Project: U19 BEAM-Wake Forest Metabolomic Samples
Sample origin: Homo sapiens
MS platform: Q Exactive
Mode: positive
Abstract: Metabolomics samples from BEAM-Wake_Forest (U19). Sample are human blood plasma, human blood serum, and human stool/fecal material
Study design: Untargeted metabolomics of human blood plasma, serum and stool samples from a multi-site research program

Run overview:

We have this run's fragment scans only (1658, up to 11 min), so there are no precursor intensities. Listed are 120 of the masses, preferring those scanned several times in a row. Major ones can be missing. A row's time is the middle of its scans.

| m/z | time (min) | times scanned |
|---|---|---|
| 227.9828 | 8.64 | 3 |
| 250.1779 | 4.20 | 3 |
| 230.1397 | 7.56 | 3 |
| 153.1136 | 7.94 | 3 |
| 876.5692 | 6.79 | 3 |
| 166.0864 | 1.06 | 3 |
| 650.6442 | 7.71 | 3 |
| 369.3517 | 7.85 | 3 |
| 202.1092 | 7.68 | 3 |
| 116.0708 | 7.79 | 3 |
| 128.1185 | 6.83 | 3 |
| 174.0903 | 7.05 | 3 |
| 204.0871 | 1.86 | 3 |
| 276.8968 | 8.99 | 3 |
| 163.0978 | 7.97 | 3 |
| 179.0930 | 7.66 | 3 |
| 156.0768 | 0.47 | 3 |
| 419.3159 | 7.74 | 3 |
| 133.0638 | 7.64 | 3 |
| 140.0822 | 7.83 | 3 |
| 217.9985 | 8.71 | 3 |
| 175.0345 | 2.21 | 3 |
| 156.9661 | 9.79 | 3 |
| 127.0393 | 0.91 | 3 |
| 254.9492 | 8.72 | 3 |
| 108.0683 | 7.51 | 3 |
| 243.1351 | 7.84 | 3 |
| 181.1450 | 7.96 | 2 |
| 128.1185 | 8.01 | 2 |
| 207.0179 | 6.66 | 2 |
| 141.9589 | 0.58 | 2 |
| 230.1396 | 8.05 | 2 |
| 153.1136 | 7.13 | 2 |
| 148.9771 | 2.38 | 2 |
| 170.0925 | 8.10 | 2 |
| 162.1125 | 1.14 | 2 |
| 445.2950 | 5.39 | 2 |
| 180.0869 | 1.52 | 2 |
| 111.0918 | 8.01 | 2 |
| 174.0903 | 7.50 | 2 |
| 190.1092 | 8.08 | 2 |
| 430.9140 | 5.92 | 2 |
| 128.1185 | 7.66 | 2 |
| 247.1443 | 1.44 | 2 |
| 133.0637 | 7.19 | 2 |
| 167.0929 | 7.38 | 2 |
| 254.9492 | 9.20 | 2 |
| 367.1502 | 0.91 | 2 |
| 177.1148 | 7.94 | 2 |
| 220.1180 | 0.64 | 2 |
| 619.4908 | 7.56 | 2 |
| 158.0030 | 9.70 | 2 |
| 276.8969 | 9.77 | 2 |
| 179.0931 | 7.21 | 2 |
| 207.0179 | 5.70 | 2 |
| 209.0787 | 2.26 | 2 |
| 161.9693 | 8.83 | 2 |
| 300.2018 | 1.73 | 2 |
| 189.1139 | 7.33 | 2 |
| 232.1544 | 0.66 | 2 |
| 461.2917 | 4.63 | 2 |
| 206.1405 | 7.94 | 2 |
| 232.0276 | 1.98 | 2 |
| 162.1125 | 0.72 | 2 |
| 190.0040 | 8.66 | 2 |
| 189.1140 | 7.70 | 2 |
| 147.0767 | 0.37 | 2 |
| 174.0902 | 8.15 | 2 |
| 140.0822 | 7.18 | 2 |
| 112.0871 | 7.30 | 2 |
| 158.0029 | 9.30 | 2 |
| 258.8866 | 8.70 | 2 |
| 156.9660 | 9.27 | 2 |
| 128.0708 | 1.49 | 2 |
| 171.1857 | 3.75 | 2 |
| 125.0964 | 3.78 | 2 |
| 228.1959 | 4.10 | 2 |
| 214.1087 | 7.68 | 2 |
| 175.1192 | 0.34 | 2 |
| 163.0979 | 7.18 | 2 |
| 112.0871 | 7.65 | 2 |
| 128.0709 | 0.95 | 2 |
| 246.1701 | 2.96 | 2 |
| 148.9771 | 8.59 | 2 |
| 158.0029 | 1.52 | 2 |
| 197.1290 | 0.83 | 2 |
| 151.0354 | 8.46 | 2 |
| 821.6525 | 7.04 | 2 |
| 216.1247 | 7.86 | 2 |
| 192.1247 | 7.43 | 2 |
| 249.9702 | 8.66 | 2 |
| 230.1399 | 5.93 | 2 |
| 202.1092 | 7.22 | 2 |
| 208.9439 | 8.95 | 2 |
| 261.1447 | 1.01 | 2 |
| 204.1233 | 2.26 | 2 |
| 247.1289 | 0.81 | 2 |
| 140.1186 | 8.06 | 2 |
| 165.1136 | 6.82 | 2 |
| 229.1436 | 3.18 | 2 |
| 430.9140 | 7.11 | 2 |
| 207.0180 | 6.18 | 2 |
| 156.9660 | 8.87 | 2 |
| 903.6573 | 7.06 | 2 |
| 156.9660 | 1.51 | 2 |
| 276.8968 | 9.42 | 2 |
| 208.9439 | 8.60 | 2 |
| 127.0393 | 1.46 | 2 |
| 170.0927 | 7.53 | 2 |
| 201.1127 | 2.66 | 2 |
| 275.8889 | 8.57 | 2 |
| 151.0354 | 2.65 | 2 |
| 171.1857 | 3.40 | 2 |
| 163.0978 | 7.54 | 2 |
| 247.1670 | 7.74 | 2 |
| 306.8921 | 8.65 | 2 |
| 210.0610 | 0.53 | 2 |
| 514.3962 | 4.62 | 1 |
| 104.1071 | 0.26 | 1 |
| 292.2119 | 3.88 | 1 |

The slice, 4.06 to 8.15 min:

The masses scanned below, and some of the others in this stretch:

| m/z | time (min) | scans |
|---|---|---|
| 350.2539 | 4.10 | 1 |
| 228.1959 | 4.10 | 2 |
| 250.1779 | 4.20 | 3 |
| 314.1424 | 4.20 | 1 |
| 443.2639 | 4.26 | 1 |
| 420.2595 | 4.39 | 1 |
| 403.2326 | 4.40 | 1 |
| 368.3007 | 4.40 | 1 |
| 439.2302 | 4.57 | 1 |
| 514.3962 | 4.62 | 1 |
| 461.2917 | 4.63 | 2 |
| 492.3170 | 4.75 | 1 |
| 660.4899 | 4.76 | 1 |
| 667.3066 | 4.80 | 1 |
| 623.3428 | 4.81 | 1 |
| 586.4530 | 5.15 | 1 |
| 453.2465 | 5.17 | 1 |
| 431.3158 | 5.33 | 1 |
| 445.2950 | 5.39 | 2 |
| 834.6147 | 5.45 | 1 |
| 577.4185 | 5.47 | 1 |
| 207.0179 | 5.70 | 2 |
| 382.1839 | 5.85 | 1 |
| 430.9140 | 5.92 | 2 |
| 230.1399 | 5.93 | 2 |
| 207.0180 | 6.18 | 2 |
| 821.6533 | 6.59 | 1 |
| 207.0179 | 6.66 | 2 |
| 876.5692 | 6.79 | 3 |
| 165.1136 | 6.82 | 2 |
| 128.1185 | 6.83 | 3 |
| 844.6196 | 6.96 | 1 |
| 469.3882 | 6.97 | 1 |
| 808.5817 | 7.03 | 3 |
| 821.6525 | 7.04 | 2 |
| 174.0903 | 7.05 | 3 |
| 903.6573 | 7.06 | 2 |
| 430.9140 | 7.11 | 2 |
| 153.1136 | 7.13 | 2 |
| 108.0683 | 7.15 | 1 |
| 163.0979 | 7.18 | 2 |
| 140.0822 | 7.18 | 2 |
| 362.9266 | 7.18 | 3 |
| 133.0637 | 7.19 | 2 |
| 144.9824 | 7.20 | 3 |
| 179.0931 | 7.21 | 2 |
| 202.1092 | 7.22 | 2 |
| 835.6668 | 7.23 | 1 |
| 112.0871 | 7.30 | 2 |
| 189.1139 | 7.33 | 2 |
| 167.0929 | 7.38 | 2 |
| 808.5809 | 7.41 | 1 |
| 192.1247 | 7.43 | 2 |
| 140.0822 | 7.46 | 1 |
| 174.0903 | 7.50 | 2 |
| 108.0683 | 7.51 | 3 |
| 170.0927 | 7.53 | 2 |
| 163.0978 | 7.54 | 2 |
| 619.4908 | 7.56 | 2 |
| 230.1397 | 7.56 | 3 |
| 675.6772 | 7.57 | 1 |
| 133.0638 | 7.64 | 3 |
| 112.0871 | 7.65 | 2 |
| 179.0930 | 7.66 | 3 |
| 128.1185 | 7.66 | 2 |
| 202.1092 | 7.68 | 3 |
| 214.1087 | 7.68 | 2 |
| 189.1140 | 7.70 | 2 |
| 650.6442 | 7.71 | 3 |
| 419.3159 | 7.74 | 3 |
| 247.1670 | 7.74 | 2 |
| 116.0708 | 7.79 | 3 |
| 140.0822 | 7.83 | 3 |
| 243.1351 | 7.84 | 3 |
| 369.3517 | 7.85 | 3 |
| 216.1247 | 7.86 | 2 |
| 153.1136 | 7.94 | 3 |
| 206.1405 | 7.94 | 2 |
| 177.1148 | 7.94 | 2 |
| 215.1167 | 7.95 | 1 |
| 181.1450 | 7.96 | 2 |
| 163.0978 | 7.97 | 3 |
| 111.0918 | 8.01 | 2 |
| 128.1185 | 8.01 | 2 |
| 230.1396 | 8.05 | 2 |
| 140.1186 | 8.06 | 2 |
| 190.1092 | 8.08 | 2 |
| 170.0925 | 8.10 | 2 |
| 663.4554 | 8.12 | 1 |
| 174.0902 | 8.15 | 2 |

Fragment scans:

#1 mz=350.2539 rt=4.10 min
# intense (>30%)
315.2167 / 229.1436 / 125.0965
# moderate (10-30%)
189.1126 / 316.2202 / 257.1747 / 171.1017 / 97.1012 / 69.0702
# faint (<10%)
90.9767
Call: Ion C17H36NO6+, likely [M+NH4]+ of C17H32O6; structure open. Confidence 0.98. Class: Fatty Acyls.
Annotated peaks:
69.0702 C5H9+
97.1012 C7H13+
125.0965 C8H13O+
171.1017 C9H15O3+
189.1126 C9H17O4+
257.1747 C14H25O4+
315.2167 C17H31O5+ (loss of H2O + NH3)

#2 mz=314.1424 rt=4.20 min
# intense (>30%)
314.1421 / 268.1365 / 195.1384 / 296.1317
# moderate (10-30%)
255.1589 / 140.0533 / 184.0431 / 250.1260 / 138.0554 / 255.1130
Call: Ion C15H24NO4S+, likely [M+H]+ of C15H23NO4S; structure open. Confidence 0.80.
Annotated peaks:
138.0554 C7H8NO2+
140.0533 C7H10NS+
184.0431 C8H10NO2S+
195.1384 C12H19O2+
250.1260 C14H20NOS+ (loss of CH2O2 + H2O)
255.1589 C14H23O4+ (loss of CHNS)
268.1365 C14H22NO2S+ (loss of CH2O2)
296.1317 C15H22NO3S+ (loss of H2O)
314.1421 C15H24NO4S+ precursor

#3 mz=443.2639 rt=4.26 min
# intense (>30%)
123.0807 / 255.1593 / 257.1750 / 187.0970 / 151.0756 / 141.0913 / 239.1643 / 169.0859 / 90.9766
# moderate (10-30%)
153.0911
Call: Ion formula C23H39O8+; adduct and structure open. Confidence 0.98.
Annotated peaks:
123.0807 C8H11O+
141.0913 C8H13O2+
151.0756 C9H11O2+
153.0911 C9H13O2+
169.0859 C9H13O3+
187.0970 C9H15O4+
239.1643 C14H23O3+
255.1593 C14H23O4+
257.1750 C14H25O4+

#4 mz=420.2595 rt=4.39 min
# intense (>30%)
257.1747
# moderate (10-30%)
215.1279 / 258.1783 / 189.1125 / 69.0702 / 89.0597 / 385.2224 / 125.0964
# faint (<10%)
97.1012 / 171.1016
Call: Ion C20H38NO8+, likely [M+NH4]+ of C20H34O8; structure open. Confidence 0.97.
Annotated peaks:
69.0702 C5H9+
89.0597 C4H9O2+
97.1012 C7H13+
125.0964 C8H13O+
171.1016 C9H15O3+
189.1125 C9H17O4+
215.1279 C11H19O4+
257.1747 C14H25O4+
385.2224 C20H33O7+ (loss of H2O + NH3)
Chance of each structure for C20H34O8 [M+NH4]+:
CC(C)(COC(=O)CCCCCCCC(=O)O)COC(=O)CCCCC(=O)O (in silico), p=0.21
none of these, p=0.79

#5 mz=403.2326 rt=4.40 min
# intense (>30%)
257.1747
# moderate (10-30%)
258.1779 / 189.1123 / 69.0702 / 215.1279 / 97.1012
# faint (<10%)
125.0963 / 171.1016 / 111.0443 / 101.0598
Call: Comes out with scan 4, and the two masses fit one molecule, C20H34O8, as [M+NH4]+ there and [M+H]+ here. So this ion is probably C20H35O8+.
Annotated peaks:
69.0702 C5H9+
97.1012 C7H13+
101.0598 C5H9O2+
111.0443 C6H7O2+
125.0963 C8H13O+
171.1016 C9H15O3+
189.1123 C9H17O4+
215.1279 C11H19O4+
257.1747 C14H25O4+
Chance of each structure for C20H34O8 [M+H]+:
CC(C)(COC(=O)CCCCCCCC(=O)O)COC(=O)CCCCC(=O)O (in silico), p=0.18
none of these, p=0.82

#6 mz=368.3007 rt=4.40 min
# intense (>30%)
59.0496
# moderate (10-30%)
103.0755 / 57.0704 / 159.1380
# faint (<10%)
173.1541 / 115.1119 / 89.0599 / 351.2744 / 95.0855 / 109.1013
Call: Ion C18H42NO6+, likely [M+NH4]+ of C18H38O6; structure open. Confidence 0.95. Class: Organooxygen compounds.
Annotated peaks:
57.0704 C4H9+
59.0496 C3H7O+
89.0599 C4H9O2+
95.0855 C7H11+
103.0755 C5H11O2+
109.1013 C8H13+
115.1119 C7H15O+
159.1380 C9H19O2+
173.1541 C10H21O2+
351.2744 C18H39O6+ (loss of NH3)

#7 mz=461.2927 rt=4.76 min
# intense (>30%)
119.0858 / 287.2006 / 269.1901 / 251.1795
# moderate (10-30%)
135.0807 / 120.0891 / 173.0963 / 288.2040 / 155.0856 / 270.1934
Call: Candidate ion formulas, none certain: C27H42ClN2O2+ 0.12; C28H37N4O2+ 0.09. Fragments with one fitting formula: 155.0856 C12H11+, 135.0807 C9H11O+, 119.0858 C9H11+.

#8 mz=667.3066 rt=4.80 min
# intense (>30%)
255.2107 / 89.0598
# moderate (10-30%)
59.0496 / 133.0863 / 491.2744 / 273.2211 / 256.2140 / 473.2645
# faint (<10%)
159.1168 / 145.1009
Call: Losses from the precursor: C6H8O6 to 491.2744. Fragments with one fitting formula: 159.1168 C12H15+, 145.1009 C11H13+, 133.0863 C6H13O3+, 89.0598 C4H9O2+, 59.0496 C3H7O+. Possible markers: 133.0863 (polyethylene glycol unit), 89.0598 (polyethylene glycol unit).

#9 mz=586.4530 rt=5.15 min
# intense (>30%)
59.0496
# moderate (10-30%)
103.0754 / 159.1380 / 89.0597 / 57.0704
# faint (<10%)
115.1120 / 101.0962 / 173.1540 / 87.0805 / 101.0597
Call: Ion C29H64NO10+, likely [M+NH4]+ of C29H60O10; structure open. Confidence 0.90. Class: Organooxygen compounds.
Annotated peaks:
57.0704 C4H9+
59.0496 C3H7O+
87.0805 C5H11O+
89.0597 C4H9O2+
101.0597 C5H9O2+
101.0962 C6H13O+
103.0754 C5H11O2+
115.1120 C7H15O+
159.1380 C9H19O2+
173.1540 C10H21O2+

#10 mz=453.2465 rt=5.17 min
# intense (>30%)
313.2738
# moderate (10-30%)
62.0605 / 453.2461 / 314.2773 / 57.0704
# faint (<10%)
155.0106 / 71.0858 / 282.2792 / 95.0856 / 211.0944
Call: Ion C22H38NaO8+, likely [M+Na]+ of C22H38O8; structure open. Another ion of the same compound would help confirm this. Confidence 0.92.
Annotated peaks:
57.0704 C4H9+
71.0858 C5H11+
95.0856 C7H11+
211.0944 C9H16NaO4+
313.2738 C19H37O3+
453.2461 C22H38NaO8+ precursor

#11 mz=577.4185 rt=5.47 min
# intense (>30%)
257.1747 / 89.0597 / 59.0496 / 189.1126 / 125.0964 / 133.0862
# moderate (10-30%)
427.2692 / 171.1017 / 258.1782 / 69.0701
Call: Fragments with one fitting formula: 171.1017 C9H15O3+, 133.0862 C6H13O3+, 125.0964 C8H13O+, 89.0597 C4H9O2+, 69.0701 C5H9+, 59.0496 C3H7O+. Possible markers: 133.0862 (polyethylene glycol unit), 89.0597 (polyethylene glycol unit).

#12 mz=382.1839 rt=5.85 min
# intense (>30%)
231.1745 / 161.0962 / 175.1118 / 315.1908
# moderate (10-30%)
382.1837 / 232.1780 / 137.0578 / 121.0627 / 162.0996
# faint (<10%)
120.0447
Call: Candidate ion formulas, none certain: C17H29NNaO7+ 0.09.

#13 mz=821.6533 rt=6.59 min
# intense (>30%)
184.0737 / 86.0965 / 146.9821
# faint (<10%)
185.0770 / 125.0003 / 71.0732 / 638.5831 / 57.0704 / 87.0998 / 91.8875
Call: Ion formula C46H91N2NaO6P+; adduct and structure open. Confidence 0.94. Class: Sphingolipids.
Annotated peaks:
86.0965 C5H12N+
146.9821 C2H5NaO4P+

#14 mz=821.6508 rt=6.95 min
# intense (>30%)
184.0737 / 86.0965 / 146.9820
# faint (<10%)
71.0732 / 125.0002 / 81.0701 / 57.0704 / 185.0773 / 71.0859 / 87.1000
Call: Ion formula C46H91N2NaO6P+; adduct and structure open. Confidence 0.94.
Annotated peaks:
57.0704 C4H9+
81.0701 C6H9+
86.0965 C5H12N+
146.9820 C2H5NaO4P+

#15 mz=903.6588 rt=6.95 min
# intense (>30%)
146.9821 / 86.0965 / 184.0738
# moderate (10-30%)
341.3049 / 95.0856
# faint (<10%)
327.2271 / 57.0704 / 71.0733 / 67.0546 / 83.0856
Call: Fragments with one fitting formula: 95.0856 C7H11+, 86.0965 C5H12N+, 83.0856 C6H11+, 67.0546 C5H7+, 57.0704 C4H9+.

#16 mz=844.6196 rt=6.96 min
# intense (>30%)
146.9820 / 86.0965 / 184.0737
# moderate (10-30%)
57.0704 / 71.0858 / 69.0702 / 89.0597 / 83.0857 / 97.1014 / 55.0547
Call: Likely the lipid PC O-40:5 (C48H88NO7P, [M+Na]+). Another ion of the same compound would help confirm this. Confidence 0.71.
Annotated peaks:
55.0547 C4H7+
57.0704 C4H9+
69.0702 C5H9+
71.0858 C5H11+
83.0857 C6H11+
86.0965 C5H12N+
97.1014 C7H13+
146.9820 C2H5NaO4P+

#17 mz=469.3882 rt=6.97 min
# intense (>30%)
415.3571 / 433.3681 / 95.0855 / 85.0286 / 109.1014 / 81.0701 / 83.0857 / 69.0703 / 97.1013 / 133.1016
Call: Ion formula probably C28H53O5+. A better scan would help confirm this. Confidence 0.71.
Annotated peaks:
69.0703 C5H9+
81.0701 C6H9+
83.0857 C6H11+
85.0286 C4H5O2+
95.0855 C7H11+
97.1013 C7H13+
109.1014 C8H13+
133.1016 C10H13+
415.3571 C28H47O2+ (loss of 3 H2O)
433.3681 C28H49O3+ (loss of 2 H2O)

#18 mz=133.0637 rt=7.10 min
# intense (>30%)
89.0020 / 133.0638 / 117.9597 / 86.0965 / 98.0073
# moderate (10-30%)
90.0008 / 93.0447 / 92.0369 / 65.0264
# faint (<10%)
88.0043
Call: Fragments with one fitting formula: 93.0447 C5H5N2+, 86.0965 C5H12N+. Possible markers: 86.0965 (leucine or isoleucine immonium).

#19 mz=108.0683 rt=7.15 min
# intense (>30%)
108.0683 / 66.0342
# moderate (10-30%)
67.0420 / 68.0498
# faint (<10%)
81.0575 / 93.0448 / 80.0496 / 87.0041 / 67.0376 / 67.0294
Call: Losses from the precursor: HCN to 81.0575. Fragments with one fitting formula: 93.0448 C5H5N2+, 80.0496 C5H6N+, 68.0498 C4H6N+, 67.0294 C3H3N2+, 66.0342 C4H4N+.

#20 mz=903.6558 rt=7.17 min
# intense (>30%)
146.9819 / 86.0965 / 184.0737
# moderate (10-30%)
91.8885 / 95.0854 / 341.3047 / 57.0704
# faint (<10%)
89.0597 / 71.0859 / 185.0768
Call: Fragments with one fitting formula: 95.0854 C7H11+, 89.0597 C4H9O2+, 86.0965 C5H12N+, 71.0859 C5H11+, 57.0704 C4H9+.

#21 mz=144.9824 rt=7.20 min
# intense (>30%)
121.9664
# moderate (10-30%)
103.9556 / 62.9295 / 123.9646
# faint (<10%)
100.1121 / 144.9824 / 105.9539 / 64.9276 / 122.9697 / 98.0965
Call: Likely inorganic or metal-containing ion. Confidence 0.80.

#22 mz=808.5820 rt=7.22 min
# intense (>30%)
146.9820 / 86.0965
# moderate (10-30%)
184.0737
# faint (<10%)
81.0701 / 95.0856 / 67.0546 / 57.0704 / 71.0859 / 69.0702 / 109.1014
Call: Ion formula probably C44H84NNaO8P+. Confidence 0.52.
Annotated peaks:
57.0704 C4H9+
67.0546 C5H7+
81.0701 C6H9+
86.0965 C5H12N+
95.0856 C7H11+
146.9820 C2H5NaO4P+

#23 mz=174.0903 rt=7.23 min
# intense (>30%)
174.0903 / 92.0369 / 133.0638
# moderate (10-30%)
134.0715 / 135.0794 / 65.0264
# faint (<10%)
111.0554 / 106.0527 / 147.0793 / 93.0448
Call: Losses from the precursor: HCN to 147.0793. Fragments with one fitting formula: 134.0715 C7H8N3+.

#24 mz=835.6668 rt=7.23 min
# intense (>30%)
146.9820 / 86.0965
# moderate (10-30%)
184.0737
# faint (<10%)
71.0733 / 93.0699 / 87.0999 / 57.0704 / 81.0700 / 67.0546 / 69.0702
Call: Ion formula probably C47H93N2NaO6P+. Confidence 0.65.
Annotated peaks:
57.0704 C4H9+
81.0700 C6H9+
86.0965 C5H12N+
93.0699 C7H9+
146.9820 C2H5NaO4P+

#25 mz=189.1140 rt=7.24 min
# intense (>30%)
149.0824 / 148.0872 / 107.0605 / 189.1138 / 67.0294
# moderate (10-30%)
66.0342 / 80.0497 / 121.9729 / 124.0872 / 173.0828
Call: Ion formula probably C10H13N4+. Confidence 0.69.
Annotated peaks:
66.0342 C4H4N+
67.0294 C3H3N2+
80.0497 C5H6N+
107.0605 C6H7N2+ (loss of C4H6N2)
124.0872 C6H10N3+ (loss of C4H3N)
148.0872 C8H10N3+ (loss of C2H3N)
149.0824 C7H9N4+ (loss of C3H4)
173.0828 C9H9N4+ (loss of CH4)
189.1138 C10H13N4+ precursor

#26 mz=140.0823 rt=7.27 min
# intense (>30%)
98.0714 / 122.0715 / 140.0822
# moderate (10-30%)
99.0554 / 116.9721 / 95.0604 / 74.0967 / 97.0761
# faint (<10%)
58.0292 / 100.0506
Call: Ion C6H10N3O+, likely [M+H]+ of C6H9N3O; structure open. Confidence 0.85.
Annotated peaks:
58.0292 C2H4NO+ (loss of C4H6N2)
95.0604 C5H7N2+ (loss of CH3NO)
97.0761 C5H9N2+ (loss of HNCO)
98.0714 C4H8N3+ (loss of C2H2O)
99.0554 C4H7N2O+ (loss of C2H3N)
100.0506 C3H6N3O+ (loss of C3H4)
122.0715 C6H8N3+ (loss of H2O)
140.0822 C6H10N3O+ precursor

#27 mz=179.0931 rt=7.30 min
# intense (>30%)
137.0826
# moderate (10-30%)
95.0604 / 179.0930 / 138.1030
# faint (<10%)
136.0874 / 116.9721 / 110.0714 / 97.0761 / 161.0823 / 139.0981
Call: Ion C8H11N4O+, likely [M+H]+ of C8H10N4O; structure open. Confidence 0.84.
Annotated peaks:
95.0604 C5H7N2+ (loss of C3H4N2O)
97.0761 C5H9N2+ (loss of C3H2N2O)
110.0714 C5H8N3+ (loss of C3H3NO)
136.0874 C7H10N3+ (loss of HNCO)
137.0826 C6H9N4+ (loss of C2H2O)
161.0823 C8H9N4+ (loss of H2O)
179.0930 C8H11N4O+ precursor

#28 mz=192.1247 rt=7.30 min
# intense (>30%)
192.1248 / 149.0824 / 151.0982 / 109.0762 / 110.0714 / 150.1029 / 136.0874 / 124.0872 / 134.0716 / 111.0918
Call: Ion formula probably C9H14N5+. Confidence 0.88.
Annotated peaks:
109.0762 C6H9N2+ (loss of C3H5N3)
110.0714 C5H8N3+ (loss of C4H6N2)
111.0918 C6H11N2+ (loss of C3H3N3)
124.0872 C6H10N3+ (loss of C3H4N2)
134.0716 C7H8N3+ (loss of C2H6N2)
136.0874 C7H10N3+ (loss of C2H4N2)
149.0824 C7H9N4+ (loss of C2H5N)
150.1029 C8H12N3+ (loss of CH2N2)
151.0982 C7H11N4+ (loss of C2H3N)
192.1248 C9H14N5+ precursor

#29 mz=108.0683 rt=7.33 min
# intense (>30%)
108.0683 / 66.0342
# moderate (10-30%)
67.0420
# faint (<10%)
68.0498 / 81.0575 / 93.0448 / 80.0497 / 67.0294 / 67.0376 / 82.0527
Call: Losses from the precursor: HCN to 81.0575. Fragments with one fitting formula: 93.0448 C5H5N2+, 80.0497 C5H6N+, 68.0498 C4H6N+, 67.0294 C3H3N2+, 66.0342 C4H4N+.

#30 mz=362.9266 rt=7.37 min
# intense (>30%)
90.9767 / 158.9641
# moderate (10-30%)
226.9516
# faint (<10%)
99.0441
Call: Likely salt cluster ion. Confidence 0.94.

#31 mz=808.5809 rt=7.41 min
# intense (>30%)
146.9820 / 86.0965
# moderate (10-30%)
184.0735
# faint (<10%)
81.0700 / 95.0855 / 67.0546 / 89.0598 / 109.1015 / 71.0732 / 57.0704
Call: Ion formula probably C44H84NNaO8P+. Confidence 0.52.
Annotated peaks:
57.0704 C4H9+
67.0546 C5H7+
81.0700 C6H9+
86.0965 C5H12N+
95.0855 C7H11+
109.1015 C8H13+
146.9820 C2H5NaO4P+

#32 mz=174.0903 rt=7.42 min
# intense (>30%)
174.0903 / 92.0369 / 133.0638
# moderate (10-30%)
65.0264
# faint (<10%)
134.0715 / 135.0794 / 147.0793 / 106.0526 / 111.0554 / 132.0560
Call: Losses from the precursor: HCN to 147.0793. Fragments with one fitting formula: 134.0715 C7H8N3+, 132.0560 C7H6N3+.

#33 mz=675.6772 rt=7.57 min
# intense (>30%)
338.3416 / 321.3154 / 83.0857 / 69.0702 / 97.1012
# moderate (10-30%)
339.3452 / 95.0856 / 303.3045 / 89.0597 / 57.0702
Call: Ion formula C44H87N2O2+; adduct and structure open. Confidence 0.99. Class: Fatty Acyls.
Annotated peaks:
57.0702 C4H9+
69.0702 C5H9+
83.0857 C6H11+
95.0856 C7H11+
97.1012 C7H13+
303.3045 C22H39+
321.3154 C22H41O+
338.3416 C22H44NO+

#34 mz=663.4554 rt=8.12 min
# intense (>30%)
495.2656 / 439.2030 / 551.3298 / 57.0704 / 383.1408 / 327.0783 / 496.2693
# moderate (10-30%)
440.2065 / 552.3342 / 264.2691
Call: Ion formula probably C42H64O4P+. Confidence 0.80. Class: Organic phosphoric acids and derivatives.
Annotated peaks:
57.0704 C4H9+
327.0783 C18H16O4P+
383.1408 C22H24O4P+
439.2030 C26H32O4P+
495.2656 C30H40O4P+
551.3298 C34H48O4P+
Chance of each structure for C42H63O4P [M+H]+:
Tris(2,4-di-tert-butylphenyl)phosphate, CC(C)(C)c1ccc(OP(=O)(Oc2ccc(C(C)(C)C)cc2C(C)(C)C)Oc2ccc(C(C)(C)C)cc2C(C)(C)C)c(C(C)(C)C)c1, p=0.38
none of these, p=0.62

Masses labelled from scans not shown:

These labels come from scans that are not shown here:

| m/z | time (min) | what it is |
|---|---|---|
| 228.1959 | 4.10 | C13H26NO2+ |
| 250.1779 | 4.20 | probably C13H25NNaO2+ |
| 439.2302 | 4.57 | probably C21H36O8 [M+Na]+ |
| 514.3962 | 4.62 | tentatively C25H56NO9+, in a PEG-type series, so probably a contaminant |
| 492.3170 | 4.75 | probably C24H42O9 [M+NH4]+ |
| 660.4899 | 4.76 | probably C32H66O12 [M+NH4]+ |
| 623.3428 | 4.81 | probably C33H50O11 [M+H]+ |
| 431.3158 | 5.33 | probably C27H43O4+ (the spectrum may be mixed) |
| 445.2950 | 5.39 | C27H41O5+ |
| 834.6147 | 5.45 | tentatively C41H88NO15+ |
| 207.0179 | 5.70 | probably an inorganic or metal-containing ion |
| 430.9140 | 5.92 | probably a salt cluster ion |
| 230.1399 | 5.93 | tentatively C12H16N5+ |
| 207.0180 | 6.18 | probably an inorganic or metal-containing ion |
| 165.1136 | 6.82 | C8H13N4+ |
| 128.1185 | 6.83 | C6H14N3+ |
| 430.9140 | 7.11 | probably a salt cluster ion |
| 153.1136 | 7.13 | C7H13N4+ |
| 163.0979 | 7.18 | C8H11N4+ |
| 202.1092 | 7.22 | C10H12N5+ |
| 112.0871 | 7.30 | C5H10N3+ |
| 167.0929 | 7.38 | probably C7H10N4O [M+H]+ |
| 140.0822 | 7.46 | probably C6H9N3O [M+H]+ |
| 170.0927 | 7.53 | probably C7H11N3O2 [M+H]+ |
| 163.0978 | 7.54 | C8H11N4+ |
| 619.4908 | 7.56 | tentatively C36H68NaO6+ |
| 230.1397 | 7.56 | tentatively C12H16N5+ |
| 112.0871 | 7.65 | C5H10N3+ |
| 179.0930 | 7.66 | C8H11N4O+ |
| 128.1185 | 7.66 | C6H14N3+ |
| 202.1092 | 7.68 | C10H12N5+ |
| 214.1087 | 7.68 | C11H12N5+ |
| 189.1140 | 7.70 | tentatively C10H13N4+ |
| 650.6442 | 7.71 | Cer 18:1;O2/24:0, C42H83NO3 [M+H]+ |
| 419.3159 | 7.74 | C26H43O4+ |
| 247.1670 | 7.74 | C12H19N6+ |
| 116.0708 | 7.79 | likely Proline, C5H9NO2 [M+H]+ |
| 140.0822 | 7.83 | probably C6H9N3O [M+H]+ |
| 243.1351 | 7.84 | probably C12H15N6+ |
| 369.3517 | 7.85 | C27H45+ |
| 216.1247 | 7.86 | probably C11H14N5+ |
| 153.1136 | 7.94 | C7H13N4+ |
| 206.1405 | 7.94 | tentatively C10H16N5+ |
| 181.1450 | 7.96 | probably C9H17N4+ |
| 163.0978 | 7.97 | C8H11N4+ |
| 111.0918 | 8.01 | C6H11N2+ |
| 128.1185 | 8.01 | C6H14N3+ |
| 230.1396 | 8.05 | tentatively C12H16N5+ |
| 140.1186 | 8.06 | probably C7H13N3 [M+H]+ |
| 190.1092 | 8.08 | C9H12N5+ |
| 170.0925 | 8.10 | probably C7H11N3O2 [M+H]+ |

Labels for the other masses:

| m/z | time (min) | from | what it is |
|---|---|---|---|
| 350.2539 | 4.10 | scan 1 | probably C17H32O6 [M+NH4]+ |
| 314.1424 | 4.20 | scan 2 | probably C15H23NO4S [M+H]+ |
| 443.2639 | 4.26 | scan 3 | C23H39O8+ |
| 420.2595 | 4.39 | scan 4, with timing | probably [M+NH4]+ of the molecule that gives 403.2326 (C20H34O8) |
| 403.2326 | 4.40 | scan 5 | probably C20H34O8 [M+H]+ |
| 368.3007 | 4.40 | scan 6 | probably C18H38O6 [M+NH4]+, in a PEG-type series, so probably a contaminant |
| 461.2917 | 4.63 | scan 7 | not assigned |
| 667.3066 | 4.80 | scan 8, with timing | probably [M+2Na-H]+ of the molecule that gives 623.3428 (C33H50O11) |
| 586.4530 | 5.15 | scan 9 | probably C29H60O10 [M+NH4]+ |
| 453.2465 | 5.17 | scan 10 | probably C22H38O8 [M+Na]+ |
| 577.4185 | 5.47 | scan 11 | not assigned |
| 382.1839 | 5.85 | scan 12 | not assigned |
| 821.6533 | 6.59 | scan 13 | C46H91N2NaO6P+ |
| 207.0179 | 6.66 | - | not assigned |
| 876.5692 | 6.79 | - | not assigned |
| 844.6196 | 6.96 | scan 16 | likely PC O-40:5, C48H88NO7P [M+Na]+ |
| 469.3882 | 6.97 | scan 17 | tentatively C28H53O5+ |
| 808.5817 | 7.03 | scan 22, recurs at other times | tentatively C44H84NNaO8P+ (perhaps background, or a peak's tail) |
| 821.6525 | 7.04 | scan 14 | C46H91N2NaO6P+ |
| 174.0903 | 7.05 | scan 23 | not assigned |
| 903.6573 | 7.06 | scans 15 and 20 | not assigned |
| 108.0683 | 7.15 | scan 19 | not assigned |
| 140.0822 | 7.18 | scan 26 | probably C6H9N3O [M+H]+ |
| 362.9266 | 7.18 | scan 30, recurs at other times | probably a salt cluster ion (perhaps background, or a peak's tail) |
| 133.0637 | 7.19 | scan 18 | not assigned |
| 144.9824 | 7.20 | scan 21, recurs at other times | probably an inorganic or metal-containing ion (perhaps background, or a peak's tail) |
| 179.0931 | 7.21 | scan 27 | probably C8H10N4O [M+H]+ |
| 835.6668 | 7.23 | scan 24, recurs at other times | tentatively C47H93N2NaO6P+ (perhaps background, or a peak's tail) |
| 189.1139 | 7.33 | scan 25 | tentatively C10H13N4+ |
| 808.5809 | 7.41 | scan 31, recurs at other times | tentatively C44H84NNaO8P+ (perhaps background, or a peak's tail) |
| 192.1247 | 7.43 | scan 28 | tentatively C9H14N5+ |
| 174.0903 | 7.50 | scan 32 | not assigned |
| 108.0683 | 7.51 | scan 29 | not assigned |
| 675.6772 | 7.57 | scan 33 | C44H87N2O2+ |
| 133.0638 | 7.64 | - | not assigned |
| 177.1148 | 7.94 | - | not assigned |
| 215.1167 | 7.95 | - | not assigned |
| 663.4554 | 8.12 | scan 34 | tentatively C42H64O4P+ |
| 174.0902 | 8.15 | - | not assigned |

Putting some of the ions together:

- At 4.40 min, 2 masses probably come from one molecule, C20H34O8: 403.2326 [M+H]+ and 420.2595 [M+NH4]+.
- At 4.81 min, 2 masses probably come from one molecule, C33H50O11: 623.3428 [M+H]+ and 667.3066 [M+2Na-H]+.